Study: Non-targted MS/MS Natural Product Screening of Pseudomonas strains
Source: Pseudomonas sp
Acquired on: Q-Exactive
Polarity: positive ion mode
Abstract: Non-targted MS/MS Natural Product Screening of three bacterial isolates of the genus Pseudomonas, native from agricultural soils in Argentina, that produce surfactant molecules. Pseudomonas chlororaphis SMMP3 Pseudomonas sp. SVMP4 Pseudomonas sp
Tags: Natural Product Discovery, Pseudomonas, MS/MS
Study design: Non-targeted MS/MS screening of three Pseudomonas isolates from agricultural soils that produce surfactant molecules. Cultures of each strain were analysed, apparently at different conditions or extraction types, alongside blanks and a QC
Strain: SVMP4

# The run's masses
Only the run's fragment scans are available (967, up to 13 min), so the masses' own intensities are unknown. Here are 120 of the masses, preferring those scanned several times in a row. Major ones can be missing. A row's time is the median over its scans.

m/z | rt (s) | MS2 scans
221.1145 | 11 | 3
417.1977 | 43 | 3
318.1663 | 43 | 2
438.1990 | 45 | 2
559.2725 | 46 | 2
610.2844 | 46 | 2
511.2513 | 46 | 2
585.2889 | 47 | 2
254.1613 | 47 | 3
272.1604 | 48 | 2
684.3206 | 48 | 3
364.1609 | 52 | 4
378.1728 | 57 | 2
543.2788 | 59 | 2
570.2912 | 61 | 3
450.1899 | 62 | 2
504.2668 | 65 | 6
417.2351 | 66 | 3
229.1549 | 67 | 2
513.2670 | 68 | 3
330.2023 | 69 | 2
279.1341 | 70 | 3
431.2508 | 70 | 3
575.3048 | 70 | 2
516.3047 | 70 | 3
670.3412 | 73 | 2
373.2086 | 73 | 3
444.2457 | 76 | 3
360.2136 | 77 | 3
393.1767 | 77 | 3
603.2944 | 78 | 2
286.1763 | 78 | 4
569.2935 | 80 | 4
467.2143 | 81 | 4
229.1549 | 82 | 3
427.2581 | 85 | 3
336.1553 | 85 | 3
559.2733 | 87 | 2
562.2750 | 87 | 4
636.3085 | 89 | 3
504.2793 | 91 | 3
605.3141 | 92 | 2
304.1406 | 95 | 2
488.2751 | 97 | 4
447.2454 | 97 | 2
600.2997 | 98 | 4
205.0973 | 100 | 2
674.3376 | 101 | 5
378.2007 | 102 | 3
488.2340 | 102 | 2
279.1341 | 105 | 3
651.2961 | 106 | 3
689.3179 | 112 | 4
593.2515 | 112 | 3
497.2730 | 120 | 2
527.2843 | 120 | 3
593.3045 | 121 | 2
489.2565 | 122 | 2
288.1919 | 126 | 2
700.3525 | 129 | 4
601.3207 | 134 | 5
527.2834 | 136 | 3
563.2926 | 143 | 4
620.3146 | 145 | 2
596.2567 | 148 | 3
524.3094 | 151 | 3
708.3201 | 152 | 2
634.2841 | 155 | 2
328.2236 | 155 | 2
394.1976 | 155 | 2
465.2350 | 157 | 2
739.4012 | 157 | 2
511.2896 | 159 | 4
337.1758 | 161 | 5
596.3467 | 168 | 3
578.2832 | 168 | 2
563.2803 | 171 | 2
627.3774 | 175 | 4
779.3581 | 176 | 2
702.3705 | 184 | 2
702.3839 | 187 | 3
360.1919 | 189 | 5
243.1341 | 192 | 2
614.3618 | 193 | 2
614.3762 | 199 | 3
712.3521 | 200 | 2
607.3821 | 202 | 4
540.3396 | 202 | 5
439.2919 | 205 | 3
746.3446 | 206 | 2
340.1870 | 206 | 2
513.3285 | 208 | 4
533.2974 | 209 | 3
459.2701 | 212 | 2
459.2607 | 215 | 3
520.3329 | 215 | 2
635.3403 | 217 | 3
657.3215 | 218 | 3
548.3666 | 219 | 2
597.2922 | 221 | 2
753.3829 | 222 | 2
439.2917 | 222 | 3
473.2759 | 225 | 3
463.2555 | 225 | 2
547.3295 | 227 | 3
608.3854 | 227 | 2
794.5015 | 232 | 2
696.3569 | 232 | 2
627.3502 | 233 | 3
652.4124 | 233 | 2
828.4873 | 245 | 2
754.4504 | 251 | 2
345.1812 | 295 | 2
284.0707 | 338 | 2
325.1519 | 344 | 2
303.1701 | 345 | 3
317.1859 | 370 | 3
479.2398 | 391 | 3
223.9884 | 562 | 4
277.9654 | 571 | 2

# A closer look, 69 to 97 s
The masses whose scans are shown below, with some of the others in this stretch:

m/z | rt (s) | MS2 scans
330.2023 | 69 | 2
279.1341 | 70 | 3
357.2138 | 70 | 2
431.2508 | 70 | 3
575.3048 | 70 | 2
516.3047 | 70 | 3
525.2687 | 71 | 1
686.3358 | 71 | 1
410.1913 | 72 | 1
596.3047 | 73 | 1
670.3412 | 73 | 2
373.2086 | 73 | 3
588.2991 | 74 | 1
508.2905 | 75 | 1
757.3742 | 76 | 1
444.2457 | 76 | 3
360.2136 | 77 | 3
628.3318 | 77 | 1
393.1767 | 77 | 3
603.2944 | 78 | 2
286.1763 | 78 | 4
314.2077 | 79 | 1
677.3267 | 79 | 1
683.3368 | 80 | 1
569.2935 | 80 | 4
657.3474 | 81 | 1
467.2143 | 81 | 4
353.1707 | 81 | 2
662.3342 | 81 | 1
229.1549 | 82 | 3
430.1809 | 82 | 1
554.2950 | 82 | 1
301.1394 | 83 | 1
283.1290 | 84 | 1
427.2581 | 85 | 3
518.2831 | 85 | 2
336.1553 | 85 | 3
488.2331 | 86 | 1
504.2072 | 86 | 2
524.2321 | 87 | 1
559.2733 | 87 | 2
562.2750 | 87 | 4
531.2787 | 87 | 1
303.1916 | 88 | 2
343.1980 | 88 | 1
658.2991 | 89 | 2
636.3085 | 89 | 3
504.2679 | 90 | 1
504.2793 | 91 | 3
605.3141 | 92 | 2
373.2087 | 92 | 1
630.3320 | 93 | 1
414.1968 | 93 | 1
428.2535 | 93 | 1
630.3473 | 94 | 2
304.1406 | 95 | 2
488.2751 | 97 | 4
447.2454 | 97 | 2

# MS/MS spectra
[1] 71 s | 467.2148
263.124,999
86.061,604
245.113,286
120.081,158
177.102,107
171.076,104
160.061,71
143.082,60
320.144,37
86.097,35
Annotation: Small ions: 160.061 C6H10NO4+, 120.081 C8H10N+, 86.061 C4H8NO+. Commonly read as 120.081 (phenylalanine immonium), though other structures fit.

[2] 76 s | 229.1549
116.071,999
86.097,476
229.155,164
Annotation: Tentatively H-Ile-Pro-OH, CCC(C)C(N)C(=O)N1CCCC1C(=O)O or a related isomer (C11H20N2O3, [M+H]+). Confidence 0.67. Class: Carboxylic acids and derivatives.
Annotated peaks:
  m/z 229.155 C11H21N2O3+ (precursor)
  m/z 116.071 C5H10NO2+
  m/z 86.097 C5H12N+
Structure candidates for C11H20N2O3 [M+H]+, most likely first:
  H-Ile-Pro-OH, CCC(C)C(N)C(=O)N1CCCC1C(=O)O (42%)
  Leucylproline, CC(C)CC(N)C(=O)N1CCCC1C(=O)O (24%)
  none of these (34%)

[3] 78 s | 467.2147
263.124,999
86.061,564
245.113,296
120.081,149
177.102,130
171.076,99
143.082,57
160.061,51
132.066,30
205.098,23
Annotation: Small ions: 171.076 C7H11N2O3+, 160.061 C6H10NO4+, 143.082 C6H11N2O2+, 120.081 C8H10N+, 86.061 C4H8NO+. Ranked ion formulas (unconfirmed): C21H31N4O8+, score 0.15.

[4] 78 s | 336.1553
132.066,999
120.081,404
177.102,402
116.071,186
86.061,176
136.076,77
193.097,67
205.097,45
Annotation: Ion C16H22N3O5+, likely [M+H]+ of C16H21N3O5; structure open. Confidence 0.99. Class: Carboxylic acids and derivatives.
Annotated peaks:
  m/z 205.097 C11H13N2O2+
  m/z 193.097 C10H13N2O2+
  m/z 177.102 C10H13N2O+
  m/z 136.076 C8H10NO+
  m/z 132.066 C5H10NO3+
  m/z 120.081 C8H10N+
  m/z 116.071 C5H10NO2+
  m/z 86.061 C4H8NO+
Structure candidates for C16H21N3O5 [M+H]+, most likely first:
  NCC(=O)NC(Cc1ccccc1)C(=O)N1CC(O)CC1C(=O)O (in silico) (13%)
  NC(Cc1ccccc1)C(=O)NCC(=O)N1CC(O)CC1C(=O)O (in silico) (8%)
  none of these (79%)

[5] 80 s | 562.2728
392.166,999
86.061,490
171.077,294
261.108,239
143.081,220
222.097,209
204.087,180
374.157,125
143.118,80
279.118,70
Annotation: Small ions: 171.077 C7H11N2O3+, 143.118 C7H15N2O+, 143.081 C6H11N2O2+, 86.061 C4H8NO+. Ranked ion formulas (unconfirmed): C23H40N5O11+, score 0.11.

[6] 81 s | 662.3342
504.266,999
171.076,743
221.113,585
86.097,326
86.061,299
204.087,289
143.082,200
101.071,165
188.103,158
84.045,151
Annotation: Tentative composition C39H44N5O5+. Confidence 0.57.
Annotated peaks:
  m/z 221.113 C8H17N2O5+
  m/z 204.087 C8H14NO5+
  m/z 188.103 C7H14N3O3+
  m/z 171.076 C7H11N2O3+
  m/z 143.082 C6H11N2O2+
  m/z 101.071 C4H9N2O+
  m/z 86.097 C5H12N+
  m/z 86.061 C4H8NO+
  m/z 84.045 C4H6NO+

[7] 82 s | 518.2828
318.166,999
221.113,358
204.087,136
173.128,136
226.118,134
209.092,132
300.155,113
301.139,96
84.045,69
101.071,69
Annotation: Tentative composition C22H40N5O9+. This spectrum alone may not be enough to confirm it. Confidence 0.53.
Annotated peaks:
  m/z 318.166 C13H24N3O6+
  m/z 301.139 C13H21N2O6+
  m/z 300.155 C13H22N3O5+
  m/z 226.118 C10H16N3O3+
  m/z 221.113 C8H17N2O5+
  m/z 209.092 C10H13N2O3+
  m/z 204.087 C8H14NO5+
  m/z 173.128 C8H17N2O2+
  m/z 101.071 C4H9N2O+
  m/z 84.045 C4H6NO+

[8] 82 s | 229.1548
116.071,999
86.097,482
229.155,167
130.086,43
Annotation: Tentatively H-Ile-Pro-OH, CCC(C)C(N)C(=O)N1CCCC1C(=O)O or a related isomer (C11H20N2O3, [M+H]+). Confidence 0.51. Class: Carboxylic acids and derivatives.
Annotated peaks:
  m/z 229.155 C11H21N2O3+ (precursor)
  m/z 130.086 C6H12NO2+ (loss of C5H9NO)
  m/z 116.071 C5H10NO2+
  m/z 86.097 C5H12N+
Structure candidates for C11H20N2O3 [M+H]+, most likely first:
  H-Ile-Pro-OH, CCC(C)C(N)C(=O)N1CCCC1C(=O)O (18%)
  Leucylproline, CC(C)CC(N)C(=O)N1CCCC1C(=O)O (14%)
  none of these (68%)

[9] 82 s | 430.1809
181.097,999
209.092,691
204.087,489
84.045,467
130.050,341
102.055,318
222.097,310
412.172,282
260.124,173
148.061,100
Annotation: Precursor loses H2O to 412.172. Small ions: 148.061 C5H10NO4+, 130.050 C5H8NO3+, 102.055 C4H8NO2+, 84.045 C4H6NO+. Commonly read as 84.045 (glutamate or glutamine fragment), though other structures fit. Ranked ion formulas (unconfirmed): C18H28N3O9+, score 0.10.

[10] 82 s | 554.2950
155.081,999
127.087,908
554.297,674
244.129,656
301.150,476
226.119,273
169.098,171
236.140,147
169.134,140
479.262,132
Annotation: Ion C24H40N7O8+, likely [M+H]+ of C24H39N7O8; structure open. Confidence 0.83. Class: Polypeptides.
Annotated peaks:
  m/z 554.297 C24H40N7O8+ (precursor)
  m/z 479.262 C22H35N6O6+ (loss of C2H5NO2)
  m/z 301.150 C12H21N4O5+
  m/z 244.129 C10H18N3O4+
  m/z 236.140 C12H18N3O2+
  m/z 226.119 C10H16N3O3+
  m/z 169.134 C9H17N2O+
  m/z 169.098 C8H13N2O2+
  m/z 155.081 C7H11N2O2+
  m/z 127.087 C6H11N2O+
Structure candidates for C24H39N7O8 [M+H]+, most likely first:
  CC(NC(=O)C1CCCN1C(=O)CNC(=O)C(NC(=O)C1CCCN1C(=O)CN)C(C)C)C(=O)NCC(=O)O (in silico) (13%)
  none of these (87%)

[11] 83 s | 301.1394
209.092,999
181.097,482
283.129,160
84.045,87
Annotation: Ion C13H21N2O6+, likely [M+H]+ of C13H20N2O6; structure open. Confidence 0.88.
Annotated peaks:
  m/z 283.129 C13H19N2O5+ (loss of H2O)
  m/z 209.092 C10H13N2O3+ (loss of C3H8O3)
  m/z 181.097 C9H13N2O2+
  m/z 84.045 C4H6NO+
Structure candidates for C13H20N2O6 [M+H]+, most likely first:
  O=C1CCC(C(=O)N2CCCC2C(=O)OCC(O)CO)N1 (in silico) (7%)
  COC(=O)C(C)CC(NC(=O)C1CCC(=O)N1)C(=O)OC (7%)
  CCOC(=O)CC(C)C(NC(=O)C1CCC(=O)N1)C(=O)O (4%)
  none of these (82%)

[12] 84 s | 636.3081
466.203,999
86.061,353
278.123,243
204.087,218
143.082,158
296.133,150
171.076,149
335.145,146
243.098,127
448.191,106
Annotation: Small ions: 171.076 C7H11N2O3+, 143.082 C6H11N2O2+.

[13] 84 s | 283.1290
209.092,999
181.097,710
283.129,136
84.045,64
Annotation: Elutes with scan 11, and the two masses fit one molecule, C13H20N2O6, as [M+H]+ there and [M+H-H2O]+ here. So this ion is probably C13H19N2O5+.
Annotated peaks:
  m/z 283.129 C13H19N2O5+ (precursor)
  m/z 209.092 C10H13N2O3+ (loss of C3H6O2)
  m/z 181.097 C9H13N2O2+
  m/z 84.045 C4H6NO+

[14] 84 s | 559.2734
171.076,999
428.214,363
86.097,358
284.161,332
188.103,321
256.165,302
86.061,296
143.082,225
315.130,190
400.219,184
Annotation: Small ions: 171.076 C7H11N2O3+, 143.082 C6H11N2O2+, 86.097 C5H12N+, 86.061 C4H8NO+. Commonly read as 86.097 (leucine or isoleucine immonium), though other structures fit.

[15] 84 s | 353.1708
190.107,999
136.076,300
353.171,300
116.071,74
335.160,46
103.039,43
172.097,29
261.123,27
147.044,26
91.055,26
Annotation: Ion C17H25N2O6+, likely [M+H]+ of C17H24N2O6; structure open. Confidence 1.00. Class: Carboxylic acids and derivatives.
Annotated peaks:
  m/z 353.171 C17H25N2O6+ (precursor)
  m/z 335.160 C17H23N2O5+ (loss of H2O)
  m/z 190.107 C8H16NO4+
  m/z 136.076 C8H10NO+
  m/z 116.071 C5H10NO2+
  m/z 103.039 C4H7O3+
Structure candidates for C17H24N2O6 [M+H]+, most likely first:
  NC(Cc1ccc(O)cc1)C(=O)N1CCCC1C(=O)OCC(O)CO (in silico) (22%)
  none of these (78%)

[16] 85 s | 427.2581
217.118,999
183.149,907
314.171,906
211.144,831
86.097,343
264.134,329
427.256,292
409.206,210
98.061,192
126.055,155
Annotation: Small ions: 126.055 C6H8NO2+, 98.061 C5H8NO+, 86.097 C5H12N+. Commonly read as 86.097 (leucine or isoleucine immonium), though other structures fit.

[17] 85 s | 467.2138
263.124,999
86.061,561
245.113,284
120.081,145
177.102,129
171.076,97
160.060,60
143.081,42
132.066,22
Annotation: Ranked ion formulas (unconfirmed): C21H31N4O8+, score 0.57. If right, neutral C21H30N4O8, [M+H]+. Assuming C21H31N4O8+: peaks explained: 263.124 C10H19N2O6+, 245.113 C10H17N2O5+, 177.102 C10H13N2O+, 171.076 C7H11N2O3+, 160.060 C6H10NO4+, 143.081 C6H11N2O2+, 120.081 C8H10N+, 86.061 C4H8NO+.

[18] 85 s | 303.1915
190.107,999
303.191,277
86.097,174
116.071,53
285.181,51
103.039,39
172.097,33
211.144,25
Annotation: Ion C14H27N2O5+, likely [M+H]+ of C14H26N2O5; structure open. Confidence 1.00. Class: Carboxylic acids and derivatives.
Annotated peaks:
  m/z 303.191 C14H27N2O5+ (precursor)
  m/z 285.181 C14H25N2O4+ (loss of H2O)
  m/z 190.107 C8H16NO4+
  m/z 116.071 C5H10NO2+
  m/z 86.097 C5H12N+
Structure candidates for C14H26N2O5 [M+H]+, most likely first:
  CCC(C)C(N)C(=O)N1CCCC1C(=O)OCC(O)CO (in silico) (9%)
  CC(C)CC(N)C(=O)N1CCCC1C(=O)OCC(O)CO (in silico) (9%)
  none of these (82%)

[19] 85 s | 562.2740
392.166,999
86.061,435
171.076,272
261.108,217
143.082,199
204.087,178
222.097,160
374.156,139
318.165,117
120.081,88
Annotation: Small ions: 171.076 C7H11N2O3+, 143.082 C6H11N2O2+, 120.081 C8H10N+, 86.061 C4H8NO+. Ranked ion formulas (unconfirmed): C26H41N3NaO9+, score 0.12.

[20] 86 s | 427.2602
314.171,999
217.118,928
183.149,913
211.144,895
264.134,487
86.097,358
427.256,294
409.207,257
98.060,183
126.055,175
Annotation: Small ions: 126.055 C6H8NO2+, 98.060 C5H8NO+, 86.097 C5H12N+. Commonly read as 86.097 (leucine or isoleucine immonium), though other structures fit.

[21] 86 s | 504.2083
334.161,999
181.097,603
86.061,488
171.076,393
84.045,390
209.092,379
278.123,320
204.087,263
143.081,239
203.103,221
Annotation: Small ions: 171.076 C7H11N2O3+, 143.081 C6H11N2O2+, 86.061 C4H8NO+, 84.045 C4H6NO+. Commonly read as 84.045 (glutamate or glutamine fragment), though other structures fit.

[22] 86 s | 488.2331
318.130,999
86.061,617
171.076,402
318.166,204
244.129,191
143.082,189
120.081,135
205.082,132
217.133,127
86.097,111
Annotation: Tentatively CC(C)CC(NC(=O)CN)C(=O)N1CC(O)CC1C(=O)NCC(=O)NC(CCC(=O)O)C(=O)O or a related isomer (C20H33N5O9, [M+H]+). Confidence 0.51.
Annotated peaks:
  m/z 318.166 C13H24N3O6+
  m/z 318.130 C12H20N3O7+
  m/z 244.129 C10H18N3O4+
  m/z 217.133 C13H17N2O+
  m/z 205.082 C7H13N2O5+
  m/z 171.076 C7H11N2O3+
  m/z 143.082 C6H11N2O2+
  m/z 120.081 C8H10N+
  m/z 86.097 C5H12N+
  m/z 86.061 C4H8NO+
Structure candidates for C20H33N5O9 [M+H]+, most likely first:
  CC(C)CC(NC(=O)CN)C(=O)N1CC(O)CC1C(=O)NCC(=O)NC(CCC(=O)O)C(=O)O (41%)
  CCC(C)C(NC(=O)CN)C(=O)N1CC(O)CC1C(=O)NCC(=O)NC(CCC(=O)O)C(=O)O (in silico) (4%)
  none of these (55%)

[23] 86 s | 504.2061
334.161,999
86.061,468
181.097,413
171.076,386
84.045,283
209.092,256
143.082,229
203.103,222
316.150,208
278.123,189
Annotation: Small ions: 171.076 C7H11N2O3+, 143.082 C6H11N2O2+, 86.061 C4H8NO+, 84.045 C4H6NO+. Commonly read as 84.045 (glutamate or glutamine fragment), though other structures fit.

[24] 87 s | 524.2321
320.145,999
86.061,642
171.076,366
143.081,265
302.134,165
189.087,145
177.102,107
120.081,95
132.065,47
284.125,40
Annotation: Small ions: 171.076 C7H11N2O3+, 143.081 C6H11N2O2+, 120.081 C8H10N+, 86.061 C4H8NO+.

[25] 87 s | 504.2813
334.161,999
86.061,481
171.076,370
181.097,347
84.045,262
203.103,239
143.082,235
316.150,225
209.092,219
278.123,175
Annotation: Small ions: 171.076 C7H11N2O3+, 143.082 C6H11N2O2+, 86.061 C4H8NO+, 84.045 C4H6NO+. Commonly read as 84.045 (glutamate or glutamine fragment), though other structures fit.

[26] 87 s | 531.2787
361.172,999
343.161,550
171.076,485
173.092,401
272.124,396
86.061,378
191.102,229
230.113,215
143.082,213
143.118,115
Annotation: Ion C22H39N6O9+, likely [M+H]+ of C22H38N6O9; structure open. Confidence 0.96. Class: Carboxylic acids and derivatives.
Annotated peaks:
  m/z 361.172 C14H25N4O7+
  m/z 343.161 C14H23N4O6+
  m/z 272.124 C11H18N3O5+
  m/z 230.113 C9H16N3O4+
  m/z 191.102 C7H15N2O4+
  m/z 173.092 C7H13N2O3+
  m/z 171.076 C7H11N2O3+
  m/z 143.118 C7H15N2O+
  m/z 143.082 C6H11N2O2+
  m/z 86.061 C4H8NO+

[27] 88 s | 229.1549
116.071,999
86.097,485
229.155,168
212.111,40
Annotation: Tentatively H-Ile-Pro-OH, CCC(C)C(N)C(=O)N1CCCC1C(=O)O or a related isomer (C11H20N2O3, [M+H]+). Confidence 0.51. Class: Carboxylic acids and derivatives.
Annotated peaks:
  m/z 229.155 C11H21N2O3+ (precursor)
  m/z 116.071 C5H10NO2+
  m/z 86.097 C5H12N+
Structure candidates for C11H20N2O3 [M+H]+, most likely first:
  H-Ile-Pro-OH, CCC(C)C(N)C(=O)N1CCCC1C(=O)O (18%)
  Leucylproline, CC(C)CC(N)C(=O)N1CCCC1C(=O)O (14%)
  none of these (68%)

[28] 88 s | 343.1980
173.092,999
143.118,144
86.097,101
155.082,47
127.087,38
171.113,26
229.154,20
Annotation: Ion C15H27N4O5+, likely [M+H]+ of C15H26N4O5; structure open. Confidence 0.99. Class: Polypeptides.
Annotated peaks:
  m/z 173.092 C7H13N2O3+
  m/z 155.082 C7H11N2O2+
  m/z 143.118 C7H15N2O+
  m/z 86.097 C5H12N+
Structure candidates for C15H26N4O5 [M+H]+, most likely first:
  CC(C)CC(NC(=O)CN)C(=O)N1CCCC1C(=O)NCC(=O)O (in silico) (9%)
  CCC(C)C(NC(=O)CN)C(=O)N1CCCC1C(=O)NCC(=O)O (in silico) (3%)
  none of these (88%)

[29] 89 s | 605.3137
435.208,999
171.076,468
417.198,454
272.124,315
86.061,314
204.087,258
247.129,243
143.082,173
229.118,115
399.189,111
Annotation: Ion C25H45N6O11+, likely [M+H]+ of C25H44N6O11; structure open. Confidence 0.85. Class: Carboxylic acids and derivatives.
Annotated peaks:
  m/z 435.208 C17H31N4O9+
  m/z 417.198 C17H29N4O8+
  m/z 399.189 C17H27N4O7+
  m/z 272.124 C11H18N3O5+
  m/z 247.129 C10H19N2O5+
  m/z 229.118 C10H17N2O4+
  m/z 204.087 C8H14NO5+
  m/z 171.076 C7H11N2O3+
  m/z 143.082 C6H11N2O2+
  m/z 86.061 C4H8NO+

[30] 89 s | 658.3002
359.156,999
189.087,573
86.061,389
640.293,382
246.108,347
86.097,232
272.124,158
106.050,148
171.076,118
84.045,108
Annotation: Small ions: 171.076 C7H11N2O3+, 106.050 C3H8NO3+, 86.061 C4H8NO+, 84.045 C4H6NO+.

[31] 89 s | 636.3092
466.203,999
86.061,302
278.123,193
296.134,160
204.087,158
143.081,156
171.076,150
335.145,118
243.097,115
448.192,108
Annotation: Small ions: 171.076 C7H11N2O3+, 143.081 C6H11N2O2+, 86.061 C4H8NO+. Ranked ion formulas (unconfirmed): C26H46N5O13+, score 0.22.

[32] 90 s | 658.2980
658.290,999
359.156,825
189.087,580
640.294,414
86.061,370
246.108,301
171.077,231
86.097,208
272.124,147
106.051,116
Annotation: Small ions: 171.077 C7H11N2O3+, 86.061 C4H8NO+.

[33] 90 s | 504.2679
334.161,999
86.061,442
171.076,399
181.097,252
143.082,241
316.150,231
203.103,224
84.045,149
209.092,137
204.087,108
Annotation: Small ions: 171.076 C7H11N2O3+, 143.082 C6H11N2O2+, 86.061 C4H8NO+, 84.045 C4H6NO+.

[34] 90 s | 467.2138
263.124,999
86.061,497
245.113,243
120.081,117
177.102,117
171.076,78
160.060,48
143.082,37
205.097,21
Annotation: Ranked ion formulas (unconfirmed): C21H31N4O8+, score 0.58. If right, neutral C21H30N4O8, [M+H]+. Assuming C21H31N4O8+: fragment formulas: 263.124 C10H19N2O6+, 245.113 C10H17N2O5+, 177.102 C10H13N2O+, 171.076 C7H11N2O3+, 160.060 C6H10NO4+, 120.081 C8H10N+, 86.061 C4H8NO+.

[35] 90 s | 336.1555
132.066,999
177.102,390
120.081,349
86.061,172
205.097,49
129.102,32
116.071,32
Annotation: Ion C16H22N3O5+, likely [M+H]+ of C16H21N3O5; structure open. Confidence 1.00. Class: Carboxylic acids and derivatives.
Annotated peaks:
  m/z 205.097 C11H13N2O2+
  m/z 177.102 C10H13N2O+
  m/z 132.066 C5H10NO3+
  m/z 120.081 C8H10N+
  m/z 86.061 C4H8NO+
Structure candidates for C16H21N3O5 [M+H]+, most likely first:
  NCC(=O)NC(Cc1ccccc1)C(=O)N1CC(O)CC1C(=O)O (in silico) (13%)
  NC(Cc1ccccc1)C(=O)NCC(=O)N1CC(O)CC1C(=O)O (in silico) (8%)
  none of these (79%)

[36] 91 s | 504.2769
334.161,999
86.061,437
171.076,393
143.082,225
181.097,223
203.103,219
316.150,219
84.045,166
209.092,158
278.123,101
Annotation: Small ions: 171.076 C7H11N2O3+, 143.082 C6H11N2O2+, 86.061 C4H8NO+, 84.045 C4H6NO+. Commonly read as 84.045 (glutamate or glutamine fragment), though other structures fit.

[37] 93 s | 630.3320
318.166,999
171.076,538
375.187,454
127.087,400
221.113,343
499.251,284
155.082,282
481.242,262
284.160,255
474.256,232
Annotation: Small ions: 171.076 C7H11N2O3+, 155.082 C7H11N2O2+, 127.087 C6H11N2O+.

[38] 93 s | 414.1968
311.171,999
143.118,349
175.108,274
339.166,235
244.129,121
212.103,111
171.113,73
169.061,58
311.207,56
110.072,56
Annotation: Precursor loses C2H5NO2 to 339.166. Small ions: 171.113 C8H15N2O2+, 169.061 C7H9N2O3+, 143.118 C7H15N2O+, 110.072 C5H8N3+.

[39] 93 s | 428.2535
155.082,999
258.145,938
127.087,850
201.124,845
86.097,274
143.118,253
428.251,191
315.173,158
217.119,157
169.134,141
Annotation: Small ions: 169.134 C9H17N2O+, 155.082 C7H11N2O2+, 143.118 C7H15N2O+, 127.087 C6H11N2O+.

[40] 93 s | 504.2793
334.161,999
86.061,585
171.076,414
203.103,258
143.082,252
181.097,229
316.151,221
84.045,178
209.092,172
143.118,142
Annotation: Small ions: 171.076 C7H11N2O3+, 143.118 C7H15N2O+, 143.082 C6H11N2O2+, 86.061 C4H8NO+.

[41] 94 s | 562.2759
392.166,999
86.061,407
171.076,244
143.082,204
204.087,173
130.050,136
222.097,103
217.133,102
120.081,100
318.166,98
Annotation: Ranked ion formulas (unconfirmed): C28H40N3O9+, score 0.50. If right, neutral C28H39N3O9, [M+H]+. Assuming C28H40N3O9+: fragment formulas: 392.166 C15H26N3O9+, 318.166 C13H24N3O6+, 222.097 C8H16NO6+, 217.133 C13H17N2O+, 204.087 C8H14NO5+, 171.076 C7H11N2O3+, 143.082 C6H11N2O2+, 130.050 C5H8NO3+, 120.081 C8H10N+, 86.061 C4H8NO+.

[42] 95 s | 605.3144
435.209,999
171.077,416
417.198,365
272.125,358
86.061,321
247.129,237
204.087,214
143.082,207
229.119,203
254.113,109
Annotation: Ion C25H45N6O11+, likely [M+H]+ of C25H44N6O11; structure open. Confidence 0.85. Class: Carboxylic acids and derivatives.
Annotated peaks:
  m/z 435.209 C17H31N4O9+
  m/z 417.198 C17H29N4O8+
  m/z 272.125 C11H18N3O5+
  m/z 254.113 C11H16N3O4+
  m/z 247.129 C10H19N2O5+
  m/z 229.119 C10H17N2O4+
  m/z 204.087 C8H14NO5+
  m/z 171.077 C7H11N2O3+
  m/z 143.082 C6H11N2O2+
  m/z 86.061 C4H8NO+

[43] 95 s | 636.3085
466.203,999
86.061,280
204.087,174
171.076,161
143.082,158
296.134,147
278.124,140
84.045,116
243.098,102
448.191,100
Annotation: Small ions: 171.076 C7H11N2O3+, 143.082 C6H11N2O2+, 86.061 C4H8NO+, 84.045 C4H6NO+.

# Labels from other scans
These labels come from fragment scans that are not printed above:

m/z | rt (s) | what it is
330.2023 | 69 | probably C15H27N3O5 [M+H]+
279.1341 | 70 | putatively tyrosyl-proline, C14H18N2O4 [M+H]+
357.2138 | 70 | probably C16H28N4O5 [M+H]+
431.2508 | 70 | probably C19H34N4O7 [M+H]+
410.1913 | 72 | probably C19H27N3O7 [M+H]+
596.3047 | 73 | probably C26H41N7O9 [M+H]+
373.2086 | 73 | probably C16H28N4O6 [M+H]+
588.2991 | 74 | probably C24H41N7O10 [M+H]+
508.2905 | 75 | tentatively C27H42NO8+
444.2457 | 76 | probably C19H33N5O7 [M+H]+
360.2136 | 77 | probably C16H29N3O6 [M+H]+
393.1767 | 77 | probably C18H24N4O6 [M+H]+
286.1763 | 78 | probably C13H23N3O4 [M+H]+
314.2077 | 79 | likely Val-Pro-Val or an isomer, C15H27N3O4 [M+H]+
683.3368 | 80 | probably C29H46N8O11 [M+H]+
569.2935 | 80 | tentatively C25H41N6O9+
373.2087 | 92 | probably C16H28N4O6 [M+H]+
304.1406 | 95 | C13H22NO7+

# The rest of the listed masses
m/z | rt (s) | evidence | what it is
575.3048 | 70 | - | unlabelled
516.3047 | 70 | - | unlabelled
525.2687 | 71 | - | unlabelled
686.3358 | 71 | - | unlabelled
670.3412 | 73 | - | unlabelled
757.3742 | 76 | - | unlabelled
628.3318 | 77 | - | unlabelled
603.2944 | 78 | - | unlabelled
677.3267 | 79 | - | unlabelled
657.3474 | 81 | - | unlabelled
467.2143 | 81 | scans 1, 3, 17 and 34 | unlabelled
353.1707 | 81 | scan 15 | probably C17H24N2O6 [M+H]+
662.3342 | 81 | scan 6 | tentatively C39H44N5O5+
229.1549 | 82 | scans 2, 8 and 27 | tentatively H-Ile-Pro-OH or an isomer, C11H20N2O3 [M+H]+
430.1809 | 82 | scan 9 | unlabelled
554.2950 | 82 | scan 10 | probably C24H39N7O8 [M+H]+
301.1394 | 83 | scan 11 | probably C13H20N2O6 [M+H]+
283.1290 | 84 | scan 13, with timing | probably [M+H-H2O]+ of the molecule that gives 301.1394 (C13H20N2O6)
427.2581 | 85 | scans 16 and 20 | unlabelled
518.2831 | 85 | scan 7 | tentatively C22H40N5O9+
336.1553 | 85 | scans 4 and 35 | probably C16H21N3O5 [M+H]+
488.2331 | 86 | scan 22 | tentatively CC(C)CC(NC(=O)CN)C(=O)N1CC(O)CC1C(=O)NCC(=O)NC(CCC(=O)O)C(=O)O or an isomer, C20H33N5O9 [M+H]+
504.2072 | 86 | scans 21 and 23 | unlabelled
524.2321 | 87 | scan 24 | unlabelled
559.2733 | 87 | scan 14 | unlabelled
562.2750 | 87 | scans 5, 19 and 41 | unlabelled
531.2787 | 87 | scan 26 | probably C22H38N6O9 [M+H]+
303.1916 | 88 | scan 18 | probably C14H26N2O5 [M+H]+
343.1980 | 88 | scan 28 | probably C15H26N4O5 [M+H]+
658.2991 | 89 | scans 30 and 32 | unlabelled
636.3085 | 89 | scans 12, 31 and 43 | unlabelled
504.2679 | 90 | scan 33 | unlabelled
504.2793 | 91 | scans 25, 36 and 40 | unlabelled
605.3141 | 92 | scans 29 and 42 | probably C25H44N6O11 [M+H]+
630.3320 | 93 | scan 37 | unlabelled
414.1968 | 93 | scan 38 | unlabelled
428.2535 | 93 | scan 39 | unlabelled
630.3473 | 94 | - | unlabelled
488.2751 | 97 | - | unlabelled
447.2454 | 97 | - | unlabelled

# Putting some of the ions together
- At 83 s, 2 masses probably come from one molecule, C13H20N2O6: 301.1394 [M+H]+ and 283.1290 [M+H-H2O]+.